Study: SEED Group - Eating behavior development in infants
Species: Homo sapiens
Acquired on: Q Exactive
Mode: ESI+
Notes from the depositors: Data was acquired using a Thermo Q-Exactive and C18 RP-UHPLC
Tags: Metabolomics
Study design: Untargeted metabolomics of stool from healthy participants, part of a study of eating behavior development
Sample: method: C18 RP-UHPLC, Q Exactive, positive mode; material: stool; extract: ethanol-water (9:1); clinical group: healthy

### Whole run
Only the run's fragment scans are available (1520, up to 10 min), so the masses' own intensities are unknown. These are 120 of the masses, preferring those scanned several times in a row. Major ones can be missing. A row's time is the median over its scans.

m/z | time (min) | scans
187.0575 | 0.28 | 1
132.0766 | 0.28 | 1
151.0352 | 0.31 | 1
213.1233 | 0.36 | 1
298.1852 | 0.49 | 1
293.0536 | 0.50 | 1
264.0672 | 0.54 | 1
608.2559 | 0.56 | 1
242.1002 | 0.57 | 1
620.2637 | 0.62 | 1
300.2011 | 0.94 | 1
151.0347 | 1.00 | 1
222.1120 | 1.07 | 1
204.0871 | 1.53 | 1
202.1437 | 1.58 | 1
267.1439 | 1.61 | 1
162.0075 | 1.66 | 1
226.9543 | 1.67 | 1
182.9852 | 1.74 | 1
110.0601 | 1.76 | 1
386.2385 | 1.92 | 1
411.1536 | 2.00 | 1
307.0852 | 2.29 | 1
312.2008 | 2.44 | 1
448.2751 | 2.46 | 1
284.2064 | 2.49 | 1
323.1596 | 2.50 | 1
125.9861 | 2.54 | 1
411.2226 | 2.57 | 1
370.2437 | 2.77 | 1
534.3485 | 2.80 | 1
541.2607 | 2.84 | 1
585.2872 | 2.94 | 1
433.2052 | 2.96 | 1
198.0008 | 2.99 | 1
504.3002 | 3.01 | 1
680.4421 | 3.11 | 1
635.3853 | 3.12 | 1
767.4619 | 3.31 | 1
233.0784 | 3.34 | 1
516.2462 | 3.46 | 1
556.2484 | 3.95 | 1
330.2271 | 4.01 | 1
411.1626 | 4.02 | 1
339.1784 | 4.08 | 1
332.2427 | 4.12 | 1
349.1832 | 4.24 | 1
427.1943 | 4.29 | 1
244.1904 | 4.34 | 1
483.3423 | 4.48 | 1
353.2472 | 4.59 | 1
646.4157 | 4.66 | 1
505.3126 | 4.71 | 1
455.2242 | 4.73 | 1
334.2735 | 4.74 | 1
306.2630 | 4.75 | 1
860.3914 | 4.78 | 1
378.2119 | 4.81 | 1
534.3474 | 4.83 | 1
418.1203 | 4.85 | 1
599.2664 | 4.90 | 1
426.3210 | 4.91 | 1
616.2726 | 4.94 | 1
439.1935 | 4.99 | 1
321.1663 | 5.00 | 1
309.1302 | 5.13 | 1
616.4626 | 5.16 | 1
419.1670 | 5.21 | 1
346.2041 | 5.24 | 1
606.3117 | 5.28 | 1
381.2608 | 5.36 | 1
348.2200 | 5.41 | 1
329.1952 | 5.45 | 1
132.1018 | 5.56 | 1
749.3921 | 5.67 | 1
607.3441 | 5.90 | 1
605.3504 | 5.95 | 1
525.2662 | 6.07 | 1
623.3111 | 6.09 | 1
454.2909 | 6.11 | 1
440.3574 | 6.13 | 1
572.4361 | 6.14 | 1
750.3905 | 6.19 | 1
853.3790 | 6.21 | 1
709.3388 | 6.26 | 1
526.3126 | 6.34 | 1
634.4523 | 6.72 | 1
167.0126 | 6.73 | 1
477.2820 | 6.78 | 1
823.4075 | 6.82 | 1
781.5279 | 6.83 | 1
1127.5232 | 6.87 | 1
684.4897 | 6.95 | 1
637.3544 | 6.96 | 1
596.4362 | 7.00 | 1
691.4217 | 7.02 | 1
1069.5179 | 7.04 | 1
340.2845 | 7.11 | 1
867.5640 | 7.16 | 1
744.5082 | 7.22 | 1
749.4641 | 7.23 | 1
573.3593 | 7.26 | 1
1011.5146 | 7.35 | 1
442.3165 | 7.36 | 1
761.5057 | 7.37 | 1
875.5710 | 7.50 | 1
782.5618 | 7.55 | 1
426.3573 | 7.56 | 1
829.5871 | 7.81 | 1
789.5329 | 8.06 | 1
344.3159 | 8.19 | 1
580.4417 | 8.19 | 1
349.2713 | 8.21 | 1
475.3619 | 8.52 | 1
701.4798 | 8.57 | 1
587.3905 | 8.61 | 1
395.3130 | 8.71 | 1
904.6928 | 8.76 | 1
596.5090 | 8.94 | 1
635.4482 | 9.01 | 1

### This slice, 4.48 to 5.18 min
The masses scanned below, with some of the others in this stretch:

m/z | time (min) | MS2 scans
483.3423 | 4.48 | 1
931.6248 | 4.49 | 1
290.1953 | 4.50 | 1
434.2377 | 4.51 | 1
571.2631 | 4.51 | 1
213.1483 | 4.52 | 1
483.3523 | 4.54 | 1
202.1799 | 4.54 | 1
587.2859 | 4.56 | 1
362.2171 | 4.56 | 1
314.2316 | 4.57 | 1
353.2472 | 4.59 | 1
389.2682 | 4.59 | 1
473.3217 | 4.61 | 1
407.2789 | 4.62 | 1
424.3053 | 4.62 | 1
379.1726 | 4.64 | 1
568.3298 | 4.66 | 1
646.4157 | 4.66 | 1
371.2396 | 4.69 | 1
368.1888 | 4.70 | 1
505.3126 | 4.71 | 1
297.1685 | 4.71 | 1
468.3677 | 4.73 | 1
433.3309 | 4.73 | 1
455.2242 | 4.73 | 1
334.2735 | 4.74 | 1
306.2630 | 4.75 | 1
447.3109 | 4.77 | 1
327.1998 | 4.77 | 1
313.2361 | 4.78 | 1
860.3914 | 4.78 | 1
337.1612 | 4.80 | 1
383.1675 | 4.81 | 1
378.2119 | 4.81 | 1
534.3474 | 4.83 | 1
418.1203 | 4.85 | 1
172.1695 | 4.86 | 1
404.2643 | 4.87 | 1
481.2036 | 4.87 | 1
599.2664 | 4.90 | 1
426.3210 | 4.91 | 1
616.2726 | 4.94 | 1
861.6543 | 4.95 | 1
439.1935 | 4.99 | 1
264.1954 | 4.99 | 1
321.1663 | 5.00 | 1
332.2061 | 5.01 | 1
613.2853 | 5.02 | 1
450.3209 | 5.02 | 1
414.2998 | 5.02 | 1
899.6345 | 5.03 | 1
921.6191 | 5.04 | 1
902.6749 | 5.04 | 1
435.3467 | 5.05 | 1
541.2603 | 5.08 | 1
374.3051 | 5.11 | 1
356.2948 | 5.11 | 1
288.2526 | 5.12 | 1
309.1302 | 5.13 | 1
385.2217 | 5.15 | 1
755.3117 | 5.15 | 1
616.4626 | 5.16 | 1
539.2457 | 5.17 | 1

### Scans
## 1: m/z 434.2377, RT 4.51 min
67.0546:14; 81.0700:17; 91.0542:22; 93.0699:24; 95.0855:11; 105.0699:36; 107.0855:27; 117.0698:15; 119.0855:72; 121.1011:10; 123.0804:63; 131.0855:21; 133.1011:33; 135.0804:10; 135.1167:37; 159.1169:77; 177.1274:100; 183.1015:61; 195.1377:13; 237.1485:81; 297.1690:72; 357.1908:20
C20H36NO9+; most likely C20H32O9 as [M+NH4]+. No structure assigned. Estimated probability 0.99. Class: Carboxylic acids and derivatives.
Peaks: 67.0546 = C5H7+; 81.0700 = C6H9+; 91.0542 = C7H7+; 93.0699 = C7H9+; 95.0855 = C7H11+; 105.0699 = C8H9+; 107.0855 = C8H11+; 117.0698 = C9H9+; 119.0855 = C9H11+; 121.1011 = C9H13+; 123.0804 = C8H11O+; 131.0855 = C10H11+; 135.0804 = C9H11O+; 135.1167 = C10H15+; 159.1169 = C12H15+; 177.1274 = C12H17O+; 183.1015 = C10H15O3+; 195.1377 = C12H19O2+; 237.1485 = C14H21O3+; 297.1690 = C16H25O5+; 357.1908 = C18H29O7+ (C2H7NO2 lost)

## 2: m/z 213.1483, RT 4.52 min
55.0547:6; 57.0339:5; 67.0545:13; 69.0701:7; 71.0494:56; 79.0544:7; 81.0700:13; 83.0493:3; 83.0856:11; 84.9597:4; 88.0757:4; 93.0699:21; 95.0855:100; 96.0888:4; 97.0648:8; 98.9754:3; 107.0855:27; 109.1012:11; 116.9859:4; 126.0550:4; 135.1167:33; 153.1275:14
Composition C12H21O3+; not identified further. Estimated probability 1.00.
Peaks: 55.0547 = C4H7+; 57.0339 = C3H5O+; 67.0545 = C5H7+; 69.0701 = C5H9+; 71.0494 = C4H7O+; 79.0544 = C6H7+; 81.0700 = C6H9+; 83.0856 = C6H11+; 93.0699 = C7H9+; 95.0855 = C7H11+; 97.0648 = C6H9O+; 107.0855 = C8H11+; 109.1012 = C8H13+; 135.1167 = C10H15+ (C2H6O3 lost); 153.1275 = C10H17O+ (C2H4O2 lost)

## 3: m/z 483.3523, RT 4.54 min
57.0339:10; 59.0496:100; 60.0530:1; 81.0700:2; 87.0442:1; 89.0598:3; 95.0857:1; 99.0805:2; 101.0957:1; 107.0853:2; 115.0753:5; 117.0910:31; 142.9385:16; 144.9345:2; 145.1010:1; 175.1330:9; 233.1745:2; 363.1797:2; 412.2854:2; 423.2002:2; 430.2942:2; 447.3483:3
Neutral formula C24H50O9 ([M+H]+); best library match PPG (8), SMILES CC(O)COC(C)COC(C)COC(C)COC(C)COC(C)COC(C)COC(C)CO. Compound class: Organooxygen compounds.
Peaks: 57.0339 = C3H5O+; 59.0496 = C3H7O+; 99.0805 = C6H11O+; 101.0957 = C6H13O+; 115.0753 = C6H11O2+; 117.0910 = C6H13O2+; 175.1330 = C9H19O3+; 233.1745 = C12H25O4+

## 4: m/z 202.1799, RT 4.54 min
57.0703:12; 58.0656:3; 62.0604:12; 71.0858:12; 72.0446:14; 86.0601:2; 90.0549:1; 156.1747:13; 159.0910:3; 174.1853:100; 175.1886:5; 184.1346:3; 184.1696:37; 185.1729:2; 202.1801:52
C11H24NO2+; most likely C11H23NO2 as [M+H]+. No structure assigned. Estimated probability 0.99. Class: Carboxylic acids and derivatives.
Peaks: 57.0703 = C4H9+; 62.0604 = C2H8NO+; 71.0858 = C5H11+; 72.0446 = C3H6NO+; 156.1747 = C10H22N+ (CH2O2 lost); 174.1853 = C10H24NO+ (CO lost); 184.1696 = C11H22NO+ (H2O lost); 202.1801 = C11H24NO2+ precursor
Structure candidates for C11H23NO2 [M+H]+, most likely first: CCCCCCCCN(C=O)CCO (in silico): 19%; none of these: 81%

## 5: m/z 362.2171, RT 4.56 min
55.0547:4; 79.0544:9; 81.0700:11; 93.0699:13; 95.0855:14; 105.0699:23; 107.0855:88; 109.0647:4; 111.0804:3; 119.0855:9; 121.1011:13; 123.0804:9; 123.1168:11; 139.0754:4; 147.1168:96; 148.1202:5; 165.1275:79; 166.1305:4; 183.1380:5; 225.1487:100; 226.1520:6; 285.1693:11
C17H32NO7+; most likely C17H28O7 as [M+NH4]+. No structure assigned. Estimated probability 0.99. Class: Carboxylic acids and derivatives.
Peaks: 55.0547 = C4H7+; 79.0544 = C6H7+; 81.0700 = C6H9+; 93.0699 = C7H9+; 95.0855 = C7H11+; 105.0699 = C8H9+; 107.0855 = C8H11+; 109.0647 = C7H9O+; 119.0855 = C9H11+; 121.1011 = C9H13+; 123.0804 = C8H11O+; 123.1168 = C9H15+; 139.0754 = C8H11O2+; 147.1168 = C11H15+; 165.1275 = C11H17O+; 183.1380 = C11H19O2+; 225.1487 = C13H21O3+; 285.1693 = C15H25O5+ (C2H7NO2 lost)

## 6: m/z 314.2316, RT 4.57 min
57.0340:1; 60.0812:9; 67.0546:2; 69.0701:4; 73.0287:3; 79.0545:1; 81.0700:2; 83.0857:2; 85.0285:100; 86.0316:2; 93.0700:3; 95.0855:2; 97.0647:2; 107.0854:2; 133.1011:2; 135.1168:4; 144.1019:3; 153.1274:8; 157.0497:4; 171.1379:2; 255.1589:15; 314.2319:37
Lipid: CAR 10:1 (C17H31NO4, [M+H]+). The chain is known only by its carbons and double bonds.
Peaks: 60.0812 = C3H10N+; 85.0285 = C4H5O2+; 153.1274 = C10H17O+; 157.0497 = C7H9O4+; 255.1589 = C14H23O4+ (C3H9N lost); 314.2319 = C17H32NO4+ precursor

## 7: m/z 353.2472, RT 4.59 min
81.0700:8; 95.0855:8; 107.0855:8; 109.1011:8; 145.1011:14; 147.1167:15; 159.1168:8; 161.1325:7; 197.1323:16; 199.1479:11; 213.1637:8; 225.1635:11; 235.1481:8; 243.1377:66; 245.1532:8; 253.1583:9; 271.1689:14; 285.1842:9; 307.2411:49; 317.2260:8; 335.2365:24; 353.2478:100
Composition C24H33O2+; not identified further. Estimated probability 1.00. Class: Steroids and steroid derivatives. Possibly formed in the source.
Peaks: 81.0700 = C6H9+; 95.0855 = C7H11+; 107.0855 = C8H11+; 109.1011 = C8H13+; 145.1011 = C11H13+; 147.1167 = C11H15+; 159.1168 = C12H15+; 161.1325 = C12H17+; 197.1323 = C15H17+; 199.1479 = C15H19+; 213.1637 = C16H21+; 225.1635 = C17H21+; 235.1481 = C18H19+; 243.1377 = C16H19O2+; 245.1532 = C16H21O2+; 253.1583 = C18H21O+; 271.1689 = C18H23O2+ (C6H10 lost); 285.1842 = C19H25O2+ (C5H8 lost); 307.2411 = C23H31+ (CH2O2 lost); 317.2260 = C24H29+ (2 H2O lost); 335.2365 = C24H31O+ (H2O lost); 353.2478 = C24H33O2+ precursor

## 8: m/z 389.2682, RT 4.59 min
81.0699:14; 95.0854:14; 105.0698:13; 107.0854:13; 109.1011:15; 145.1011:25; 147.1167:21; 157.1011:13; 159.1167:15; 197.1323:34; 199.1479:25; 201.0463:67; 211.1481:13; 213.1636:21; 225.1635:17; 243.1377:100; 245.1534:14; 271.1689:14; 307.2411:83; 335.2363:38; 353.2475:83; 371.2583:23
Composition C24H37O4+; not identified further. Estimated probability 1.00. Class: Steroids and steroid derivatives.
Peaks: 81.0699 = C6H9+; 95.0854 = C7H11+; 105.0698 = C8H9+; 107.0854 = C8H11+; 109.1011 = C8H13+; 145.1011 = C11H13+; 147.1167 = C11H15+; 157.1011 = C12H13+; 159.1167 = C12H15+; 197.1323 = C15H17+; 199.1479 = C15H19+; 211.1481 = C16H19+; 213.1636 = C16H21+; 225.1635 = C17H21+; 243.1377 = C16H19O2+; 245.1534 = C16H21O2+; 271.1689 = C18H23O2+; 307.2411 = C23H31+; 335.2363 = C24H31O+ (3 H2O lost); 353.2475 = C24H33O2+ (2 H2O lost); 371.2583 = C24H35O3+ (H2O lost)

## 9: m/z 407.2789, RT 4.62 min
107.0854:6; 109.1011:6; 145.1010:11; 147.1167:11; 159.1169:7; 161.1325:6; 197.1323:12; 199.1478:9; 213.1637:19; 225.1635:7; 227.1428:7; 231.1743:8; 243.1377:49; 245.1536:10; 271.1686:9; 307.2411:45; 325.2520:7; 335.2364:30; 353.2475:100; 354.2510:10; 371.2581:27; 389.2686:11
[M+H]+ of 3-alpha-7-beta-12-keto (C24H38O5); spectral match. CC(CCC(=O)O)C1CCC2C3C(O)CC4CC(O)CCC4(C)C3CC(=O)C12C. (Lipids and lipid-like molecules > Steroids and steroid derivatives).
Peaks: 107.0854 = C8H11+; 109.1011 = C8H13+; 145.1010 = C11H13+; 147.1167 = C11H15+; 159.1169 = C12H15+; 161.1325 = C12H17+; 197.1323 = C15H17+; 199.1478 = C15H19+; 213.1637 = C16H21+; 231.1743 = C16H23O+; 245.1536 = C16H21O2+; 307.2411 = C23H31+; 325.2520 = C23H33O+; 335.2364 = C24H31O+; 353.2475 = C24H33O2+ (3 H2O lost); 371.2581 = C24H35O3+ (2 H2O lost); 389.2686 = C24H37O4+ (H2O lost)

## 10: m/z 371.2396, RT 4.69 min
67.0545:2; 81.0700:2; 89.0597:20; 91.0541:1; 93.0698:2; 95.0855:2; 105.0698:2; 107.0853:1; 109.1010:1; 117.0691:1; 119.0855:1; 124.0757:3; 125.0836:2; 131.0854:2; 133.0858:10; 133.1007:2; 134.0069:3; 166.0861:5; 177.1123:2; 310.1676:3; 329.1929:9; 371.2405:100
Losses from the precursor: C3H6 to 329.1929. By mass alone: 131.0854 C10H11+, 124.0757 C7H10NO+, 119.0855 C9H11+, 109.1010 C8H13+, 107.0853 C8H11+, 105.0698 C8H9+, 95.0855 C7H11+, 93.0698 C7H9+, 91.0541 C7H7+, 89.0597 C4H9O2+, 81.0700 C6H9+, 67.0545 C5H7+. No formula scored well. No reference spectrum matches.

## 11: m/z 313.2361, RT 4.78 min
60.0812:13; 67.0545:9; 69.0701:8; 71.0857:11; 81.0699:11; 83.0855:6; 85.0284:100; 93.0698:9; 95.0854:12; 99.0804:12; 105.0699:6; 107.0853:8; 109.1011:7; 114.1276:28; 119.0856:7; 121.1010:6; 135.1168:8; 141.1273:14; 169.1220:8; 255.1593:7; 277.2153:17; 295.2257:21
Ion formula probably C18H33O4+. Estimated probability 0.70.
Peaks: 67.0545 = C5H7+; 69.0701 = C5H9+; 71.0857 = C5H11+; 81.0699 = C6H9+; 83.0855 = C6H11+; 85.0284 = C4H5O2+; 93.0698 = C7H9+; 95.0854 = C7H11+; 99.0804 = C6H11O+; 105.0699 = C8H9+; 107.0853 = C8H11+; 109.1011 = C8H13+; 119.0856 = C9H11+; 121.1010 = C9H13+; 135.1168 = C10H15+; 141.1273 = C9H17O+; 169.1220 = C10H17O2+; 255.1593 = C14H23O4+ (C4H10 lost); 277.2153 = C18H29O2+ (2 H2O lost); 295.2257 = C18H31O3+ (H2O lost)

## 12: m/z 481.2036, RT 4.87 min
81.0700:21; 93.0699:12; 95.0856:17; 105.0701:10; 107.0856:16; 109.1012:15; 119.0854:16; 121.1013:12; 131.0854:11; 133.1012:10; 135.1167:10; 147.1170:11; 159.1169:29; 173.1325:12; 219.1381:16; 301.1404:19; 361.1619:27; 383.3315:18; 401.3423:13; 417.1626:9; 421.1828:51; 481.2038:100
C22H34NaO10+; most likely C22H34O10 as [M+Na]+. No structure assigned. Estimated probability 0.96.
Peaks: 81.0700 = C6H9+; 93.0699 = C7H9+; 95.0856 = C7H11+; 105.0701 = C8H9+; 107.0856 = C8H11+; 109.1012 = C8H13+; 119.0854 = C9H11+; 121.1013 = C9H13+; 131.0854 = C10H11+; 135.1167 = C10H15+; 147.1170 = C11H15+; 159.1169 = C12H15+; 173.1325 = C13H17+; 219.1381 = C14H19O2+; 301.1404 = C16H22NaO4+; 361.1619 = C18H26NaO6+; 421.1828 = C20H30NaO8+ (C2H4O2 lost); 481.2038 = C22H34NaO10+ precursor

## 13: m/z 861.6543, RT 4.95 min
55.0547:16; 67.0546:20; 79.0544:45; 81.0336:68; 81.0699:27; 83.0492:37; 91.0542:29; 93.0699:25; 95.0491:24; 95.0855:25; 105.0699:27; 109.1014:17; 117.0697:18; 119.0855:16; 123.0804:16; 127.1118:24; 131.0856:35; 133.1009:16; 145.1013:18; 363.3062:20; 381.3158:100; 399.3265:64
By mass alone: 145.1013 C11H13+, 131.0856 C10H11+, 127.1118 C8H15O+, 123.0804 C8H11O+, 119.0855 C9H11+, 117.0697 C9H9+, 109.1014 C8H13+, 105.0699 C8H9+, 95.0855 C7H11+, 95.0491 C6H7O+, 93.0699 C7H9+, 91.0542 C7H7+, 83.0492 C5H7O+, 81.0699 C6H9+, 81.0336 C5H5O+, 79.0544 C6H7+, 67.0546 C5H7+, 55.0547 C4H7+. No formula scored well. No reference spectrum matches.

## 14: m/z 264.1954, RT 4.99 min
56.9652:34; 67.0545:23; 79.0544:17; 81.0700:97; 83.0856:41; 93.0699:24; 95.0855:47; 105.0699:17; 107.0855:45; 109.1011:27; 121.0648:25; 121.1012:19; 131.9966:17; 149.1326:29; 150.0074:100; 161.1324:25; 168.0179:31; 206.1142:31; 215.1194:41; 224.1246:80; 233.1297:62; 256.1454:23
Ion formula probably C16H26NO2+. Estimated probability 0.82.
Peaks: 67.0545 = C5H7+; 79.0544 = C6H7+; 81.0700 = C6H9+; 83.0856 = C6H11+; 93.0699 = C7H9+; 95.0855 = C7H11+; 105.0699 = C8H9+; 107.0855 = C8H11+; 109.1011 = C8H13+; 121.0648 = C8H9O+; 121.1012 = C9H13+; 149.1326 = C11H17+; 161.1324 = C12H17+

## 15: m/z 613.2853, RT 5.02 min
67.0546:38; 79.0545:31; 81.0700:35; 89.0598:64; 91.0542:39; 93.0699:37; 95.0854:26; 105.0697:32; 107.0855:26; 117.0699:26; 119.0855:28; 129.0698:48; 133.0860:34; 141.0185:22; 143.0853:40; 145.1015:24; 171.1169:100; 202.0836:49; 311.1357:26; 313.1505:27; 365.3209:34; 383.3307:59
Ranked ion formulas (unconfirmed): C30H45O13+ 0.79. Top candidate: [M+H]+ of C30H44O13. Assuming C30H45O13+: peaks explained: 313.1505 C12H25O9+, 171.1169 C13H15+, 145.1015 C11H13+, 143.0853 C11H11+, 141.0185 C6H5O4+, 129.0698 C10H9+, 119.0855 C9H11+, 117.0699 C9H9+, 107.0855 C8H11+, 105.0697 C8H9+, 95.0854 C7H11+, 93.0699 C7H9+, 91.0542 C7H7+, 89.0598 C4H9O2+, 81.0700 C6H9+, 79.0545 C6H7+, 67.0546 C5H7+. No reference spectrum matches.

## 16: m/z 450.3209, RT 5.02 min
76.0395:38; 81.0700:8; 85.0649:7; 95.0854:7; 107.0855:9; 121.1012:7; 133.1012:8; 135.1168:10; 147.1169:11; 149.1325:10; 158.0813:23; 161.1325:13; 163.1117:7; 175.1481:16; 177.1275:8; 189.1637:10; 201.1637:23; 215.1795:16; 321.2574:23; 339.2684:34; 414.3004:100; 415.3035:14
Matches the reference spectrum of Glycoursodeoxycholic acid. Formula C26H43NO5, ion [M+H]+, structure C(NC(=O)CCC(C)C1CCC2C3C(O)CC4CC(O)CCC4(C)C3CCC12C)C(=O)O. (Lipids and lipid-like molecules > Steroids and steroid derivatives).
Peaks: 76.0395 = C2H6NO2+; 81.0700 = C6H9+; 85.0649 = C5H9O+; 95.0854 = C7H11+; 107.0855 = C8H11+; 121.1012 = C9H13+; 135.1168 = C10H15+; 147.1169 = C11H15+; 149.1325 = C11H17+; 158.0813 = C7H12NO3+; 161.1325 = C12H17+; 163.1117 = C11H15O+; 175.1481 = C13H19+; 177.1275 = C12H17O+; 189.1637 = C14H21+; 201.1637 = C15H21+; 215.1795 = C16H23+; 321.2574 = C24H33+; 339.2684 = C24H35O+; 414.3004 = C26H40NO3+ (2 H2O lost)

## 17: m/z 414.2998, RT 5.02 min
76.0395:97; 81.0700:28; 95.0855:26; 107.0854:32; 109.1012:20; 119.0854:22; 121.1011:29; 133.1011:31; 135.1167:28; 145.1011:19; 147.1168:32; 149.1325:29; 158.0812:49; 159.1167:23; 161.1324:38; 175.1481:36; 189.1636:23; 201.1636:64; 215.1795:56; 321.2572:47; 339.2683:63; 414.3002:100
Elutes with scan 16, and together they fit one molecule, C26H43NO5, as [M+H]+ there and [M+H-2H2O]+ here. That would make the ion C26H40NO3+.
Peaks: 76.0395 = C2H6NO2+; 81.0700 = C6H9+; 95.0855 = C7H11+; 107.0854 = C8H11+; 109.1012 = C8H13+; 119.0854 = C9H11+; 121.1011 = C9H13+; 135.1167 = C10H15+; 145.1011 = C11H13+; 147.1168 = C11H15+; 149.1325 = C11H17+; 158.0812 = C7H12NO3+; 159.1167 = C12H15+; 161.1324 = C12H17+; 175.1481 = C13H19+; 189.1636 = C14H21+; 201.1636 = C15H21+; 215.1795 = C16H23+; 321.2572 = C24H33+ (C2H7NO3 lost); 339.2683 = C24H35O+ (C2H5NO2 lost); 414.3002 = C26H40NO3+ precursor

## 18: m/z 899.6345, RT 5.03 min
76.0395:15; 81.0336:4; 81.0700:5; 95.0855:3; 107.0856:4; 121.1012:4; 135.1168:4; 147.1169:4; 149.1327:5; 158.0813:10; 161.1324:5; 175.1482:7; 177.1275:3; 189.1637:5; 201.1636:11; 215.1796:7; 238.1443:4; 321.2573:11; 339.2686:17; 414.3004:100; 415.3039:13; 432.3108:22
Elutes with scan 16, and the two masses fit one molecule, C26H43NO5, as [M+H]+ there and [2M+H]+ here. That would make the ion C52H87N2O10+.
Peaks: 76.0395 = C2H6NO2+; 81.0336 = C5H5O+; 81.0700 = C6H9+; 149.1327 = C11H17+; 158.0813 = C7H12NO3+; 161.1324 = C12H17+; 175.1482 = C13H19+; 189.1637 = C14H21+; 201.1636 = C15H21+; 215.1796 = C16H23+; 321.2573 = C24H33+; 339.2686 = C24H35O+; 414.3004 = C26H40NO3+; 432.3108 = C26H42NO4+

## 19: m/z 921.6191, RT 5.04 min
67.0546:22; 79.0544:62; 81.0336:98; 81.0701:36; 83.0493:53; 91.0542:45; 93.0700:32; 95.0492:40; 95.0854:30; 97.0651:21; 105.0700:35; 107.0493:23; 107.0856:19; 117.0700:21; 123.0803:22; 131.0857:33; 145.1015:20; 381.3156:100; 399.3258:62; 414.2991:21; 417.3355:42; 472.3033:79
Comes out with scan 16, and the two masses fit one molecule, C26H43NO5, as [M+H]+ there and [2M+Na]+ here. So this ion is probably C52H86N2NaO10+.
Peaks: 67.0546 = C5H7+; 79.0544 = C6H7+; 81.0336 = C5H5O+; 81.0701 = C6H9+; 83.0493 = C5H7O+; 91.0542 = C7H7+; 93.0700 = C7H9+; 95.0492 = C6H7O+; 95.0854 = C7H11+; 97.0651 = C6H9O+; 105.0700 = C8H9+; 107.0493 = C7H7O+; 107.0856 = C8H11+; 117.0700 = C9H9+; 123.0803 = C8H11O+; 131.0857 = C10H11+; 145.1015 = C11H13+; 381.3156 = C27H41O+; 399.3258 = C27H43O2+; 472.3033 = C26H43NNaO5+

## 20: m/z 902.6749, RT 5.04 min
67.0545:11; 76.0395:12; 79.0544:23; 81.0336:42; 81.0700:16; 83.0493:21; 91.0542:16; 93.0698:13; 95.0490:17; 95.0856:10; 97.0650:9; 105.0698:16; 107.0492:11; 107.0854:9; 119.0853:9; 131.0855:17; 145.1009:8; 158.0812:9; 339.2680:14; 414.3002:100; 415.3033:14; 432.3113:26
By mass alone: 158.0812 C7H12NO3+, 145.1009 C11H13+, 131.0855 C10H11+, 119.0853 C9H11+, 107.0854 C8H11+, 107.0492 C7H7O+, 105.0698 C8H9+, 97.0650 C6H9O+, 95.0856 C7H11+, 95.0490 C6H7O+, 93.0698 C7H9+, 91.0542 C7H7+, 83.0493 C5H7O+, 81.0700 C6H9+, 81.0336 C5H5O+, 79.0544 C6H7+, 76.0395 C2H6NO2+, 67.0545 C5H7+. No formula scored well. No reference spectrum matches.

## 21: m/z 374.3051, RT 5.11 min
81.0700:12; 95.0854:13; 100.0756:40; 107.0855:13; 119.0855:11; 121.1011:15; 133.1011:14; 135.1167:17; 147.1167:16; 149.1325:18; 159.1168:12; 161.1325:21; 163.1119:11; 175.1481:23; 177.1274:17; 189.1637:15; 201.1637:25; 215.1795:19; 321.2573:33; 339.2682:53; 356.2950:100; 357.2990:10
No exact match. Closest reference: ChenoDeoxyCholic acid, CC(CCC(=O)O)C1CCC2C3C(O)CC4CC(O)CCC4(C)C3CCC12C ([M+H-H2O]+ 375.2894), shifted by -0.9840 (+HN -O). That gives C24H40NO2+. Most simply O replaced by NH (such as acid to amide), position undetermined. Treat the relationship as a lead only.
Peaks: 81.0700 = C6H9+; 95.0854 = C7H11+; 100.0756 = C5H10NO+; 107.0855 = C8H11+; 119.0855 = C9H11+; 121.1011 = C9H13+; 135.1167 = C10H15+; 147.1167 = C11H15+; 149.1325 = C11H17+; 159.1168 = C12H15+; 161.1325 = C12H17+; 163.1119 = C11H15O+; 175.1481 = C13H19+; 177.1274 = C12H17O+; 189.1637 = C14H21+; 201.1637 = C15H21+; 215.1795 = C16H23+; 321.2573 = C24H33+ (2 H2O + NH3 lost); 339.2682 = C24H35O+ (H2O + NH3 lost); 356.2950 = C24H38NO+ (H2O lost)

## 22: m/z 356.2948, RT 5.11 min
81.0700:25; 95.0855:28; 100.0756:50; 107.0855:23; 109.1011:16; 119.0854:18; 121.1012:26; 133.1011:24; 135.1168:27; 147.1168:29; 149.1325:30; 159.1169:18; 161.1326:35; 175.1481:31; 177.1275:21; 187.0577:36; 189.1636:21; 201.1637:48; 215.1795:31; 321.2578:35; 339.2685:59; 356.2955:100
Composition C24H38NO+; not identified further. Estimated probability 0.99. Class: Steroids and steroid derivatives.
Peaks: 81.0700 = C6H9+; 95.0855 = C7H11+; 100.0756 = C5H10NO+; 107.0855 = C8H11+; 109.1011 = C8H13+; 119.0854 = C9H11+; 121.1012 = C9H13+; 135.1168 = C10H15+; 147.1168 = C11H15+; 149.1325 = C11H17+; 159.1169 = C12H15+; 161.1326 = C12H17+; 175.1481 = C13H19+; 177.1275 = C12H17O+; 189.1636 = C14H21+; 201.1637 = C15H21+; 215.1795 = C16H23+; 321.2578 = C24H33+ (H2O + NH3 lost); 339.2685 = C24H35O+ (NH3 lost); 356.2955 = C24H38NO+ precursor

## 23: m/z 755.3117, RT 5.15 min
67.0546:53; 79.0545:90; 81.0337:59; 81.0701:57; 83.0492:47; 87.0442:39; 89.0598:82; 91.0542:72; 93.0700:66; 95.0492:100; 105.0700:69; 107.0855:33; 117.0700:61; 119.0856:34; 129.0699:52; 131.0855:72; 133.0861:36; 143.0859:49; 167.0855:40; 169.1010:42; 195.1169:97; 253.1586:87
Ranked ion formulas (unconfirmed): C36H51O17+ 0.83. Top candidate: [M+H]+ of C36H50O17. Assuming C36H51O17+: fragment formulas: 253.1586 C18H21O+, 195.1169 C15H15+, 169.1010 C13H13+, 167.0855 C13H11+, 143.0859 C11H11+, 131.0855 C10H11+, 129.0699 C10H9+, 119.0856 C9H11+, 117.0700 C9H9+, 107.0855 C8H11+, 105.0700 C8H9+, 95.0492 C6H7O+, 93.0700 C7H9+, 91.0542 C7H7+, 89.0598 C4H9O2+, 87.0442 C4H7O2+, 83.0492 C5H7O+, 81.0701 C6H9+, 81.0337 C5H5O+, 79.0545 C6H7+, 67.0546 C5H7+. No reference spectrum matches.

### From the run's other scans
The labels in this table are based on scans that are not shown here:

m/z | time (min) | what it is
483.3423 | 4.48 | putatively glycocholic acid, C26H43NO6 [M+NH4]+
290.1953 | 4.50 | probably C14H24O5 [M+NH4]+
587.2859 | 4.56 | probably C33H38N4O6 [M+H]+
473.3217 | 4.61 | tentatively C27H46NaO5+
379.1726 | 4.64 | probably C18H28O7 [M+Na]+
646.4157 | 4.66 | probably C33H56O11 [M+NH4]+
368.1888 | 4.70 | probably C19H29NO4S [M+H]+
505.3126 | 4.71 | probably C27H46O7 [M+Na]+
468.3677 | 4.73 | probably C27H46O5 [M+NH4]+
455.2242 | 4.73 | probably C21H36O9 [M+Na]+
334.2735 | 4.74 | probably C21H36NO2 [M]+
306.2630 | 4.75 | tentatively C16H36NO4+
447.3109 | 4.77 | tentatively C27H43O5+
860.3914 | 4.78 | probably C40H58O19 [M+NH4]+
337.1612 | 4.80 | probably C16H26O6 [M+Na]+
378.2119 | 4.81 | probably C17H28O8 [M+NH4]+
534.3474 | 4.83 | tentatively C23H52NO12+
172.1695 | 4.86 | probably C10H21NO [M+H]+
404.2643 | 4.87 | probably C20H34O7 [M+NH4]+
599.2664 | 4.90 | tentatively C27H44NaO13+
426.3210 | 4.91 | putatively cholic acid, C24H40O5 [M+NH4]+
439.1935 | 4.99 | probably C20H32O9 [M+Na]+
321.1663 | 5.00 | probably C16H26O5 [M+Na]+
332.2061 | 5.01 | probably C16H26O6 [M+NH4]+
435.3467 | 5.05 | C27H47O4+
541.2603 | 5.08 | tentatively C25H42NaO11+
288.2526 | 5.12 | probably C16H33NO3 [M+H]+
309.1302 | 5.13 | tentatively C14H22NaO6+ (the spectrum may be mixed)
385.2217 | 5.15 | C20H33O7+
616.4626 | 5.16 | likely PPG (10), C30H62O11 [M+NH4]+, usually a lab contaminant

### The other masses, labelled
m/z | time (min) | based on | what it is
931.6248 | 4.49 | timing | probably [2M+H]+ of the molecule that gives 483.3423 (putatively glycocholic acid)
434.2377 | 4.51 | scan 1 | probably C20H32O9 [M+NH4]+
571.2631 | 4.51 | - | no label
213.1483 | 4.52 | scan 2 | C12H21O3+
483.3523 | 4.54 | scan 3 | putatively PPG (8), C24H50O9 [M+H]+, usually a lab contaminant
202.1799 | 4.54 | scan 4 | probably C11H23NO2 [M+H]+
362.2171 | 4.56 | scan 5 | probably C17H28O7 [M+NH4]+
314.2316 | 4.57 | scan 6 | CAR 10:1, C17H31NO4 [M+H]+
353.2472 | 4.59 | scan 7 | C24H33O2+
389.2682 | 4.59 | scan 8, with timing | probably [M+H-H2O]+ of the molecule that gives 407.2789 (putatively 3-alpha-7-beta-12-keto)
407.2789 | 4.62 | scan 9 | putatively 3-alpha-7-beta-12-keto, C24H38O5 [M+H]+
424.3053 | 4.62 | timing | probably [M+NH4]+ of the molecule that gives 407.2789 (putatively 3-alpha-7-beta-12-keto)
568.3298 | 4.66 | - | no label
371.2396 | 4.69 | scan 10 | no label
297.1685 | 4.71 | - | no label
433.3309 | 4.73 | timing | probably [M+H-H2O]+ of the molecule that gives 468.3677 (C27H46O5)
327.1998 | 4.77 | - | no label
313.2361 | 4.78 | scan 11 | tentatively C18H33O4+
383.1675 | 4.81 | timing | probably [M+Na]+ of the molecule that gives 378.2119 (C17H28O8)
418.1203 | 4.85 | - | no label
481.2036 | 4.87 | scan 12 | probably C22H34O10 [M+Na]+
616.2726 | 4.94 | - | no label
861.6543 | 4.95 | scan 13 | no label
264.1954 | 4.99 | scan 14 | tentatively C16H26NO2+
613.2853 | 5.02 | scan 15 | no label
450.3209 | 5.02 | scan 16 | putatively Glycoursodeoxycholic acid, C26H43NO5 [M+H]+
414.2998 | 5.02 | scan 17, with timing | probably [M+H-2H2O]+ of the molecule that gives 450.3209 (putatively Glycoursodeoxycholic acid)
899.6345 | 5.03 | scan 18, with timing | probably [2M+H]+ of the molecule that gives 450.3209 (putatively Glycoursodeoxycholic acid)
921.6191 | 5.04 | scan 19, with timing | probably [2M+Na]+ of the molecule that gives 450.3209 (putatively Glycoursodeoxycholic acid)
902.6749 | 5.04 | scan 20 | no label
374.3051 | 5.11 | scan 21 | C24H40NO2+
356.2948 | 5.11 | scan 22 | C24H38NO+
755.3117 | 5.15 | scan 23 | no label
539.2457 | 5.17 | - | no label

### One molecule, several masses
- At 4.48 min, 2 masses probably come from one molecule, putatively glycocholic acid (C26H43NO6): 483.3423 [M+NH4]+ and 931.6248 [2M+H]+.
- At 4.62 min, 3 masses probably come from one molecule, putatively 3-alpha-7-beta-12-keto (C24H38O5): 407.2789 [M+H]+, 424.3053 [M+NH4]+ and 389.2682 [M+H-H2O]+.
- At 4.73 min, 2 masses probably come from one molecule, C27H46O5: 468.3677 [M+NH4]+ and 433.3309 [M+H-H2O]+.
- At 4.81 min, 2 masses probably come from one molecule, C17H28O8: 378.2119 [M+NH4]+ and 383.1675 [M+Na]+.
- At 5.02 min, 4 masses probably come from one molecule, putatively Glycoursodeoxycholic acid (C26H43NO5): 450.3209 [M+H]+, 414.2998 [M+H-2H2O]+, 899.6345 [2M+H]+ and 921.6191 [2M+Na]+.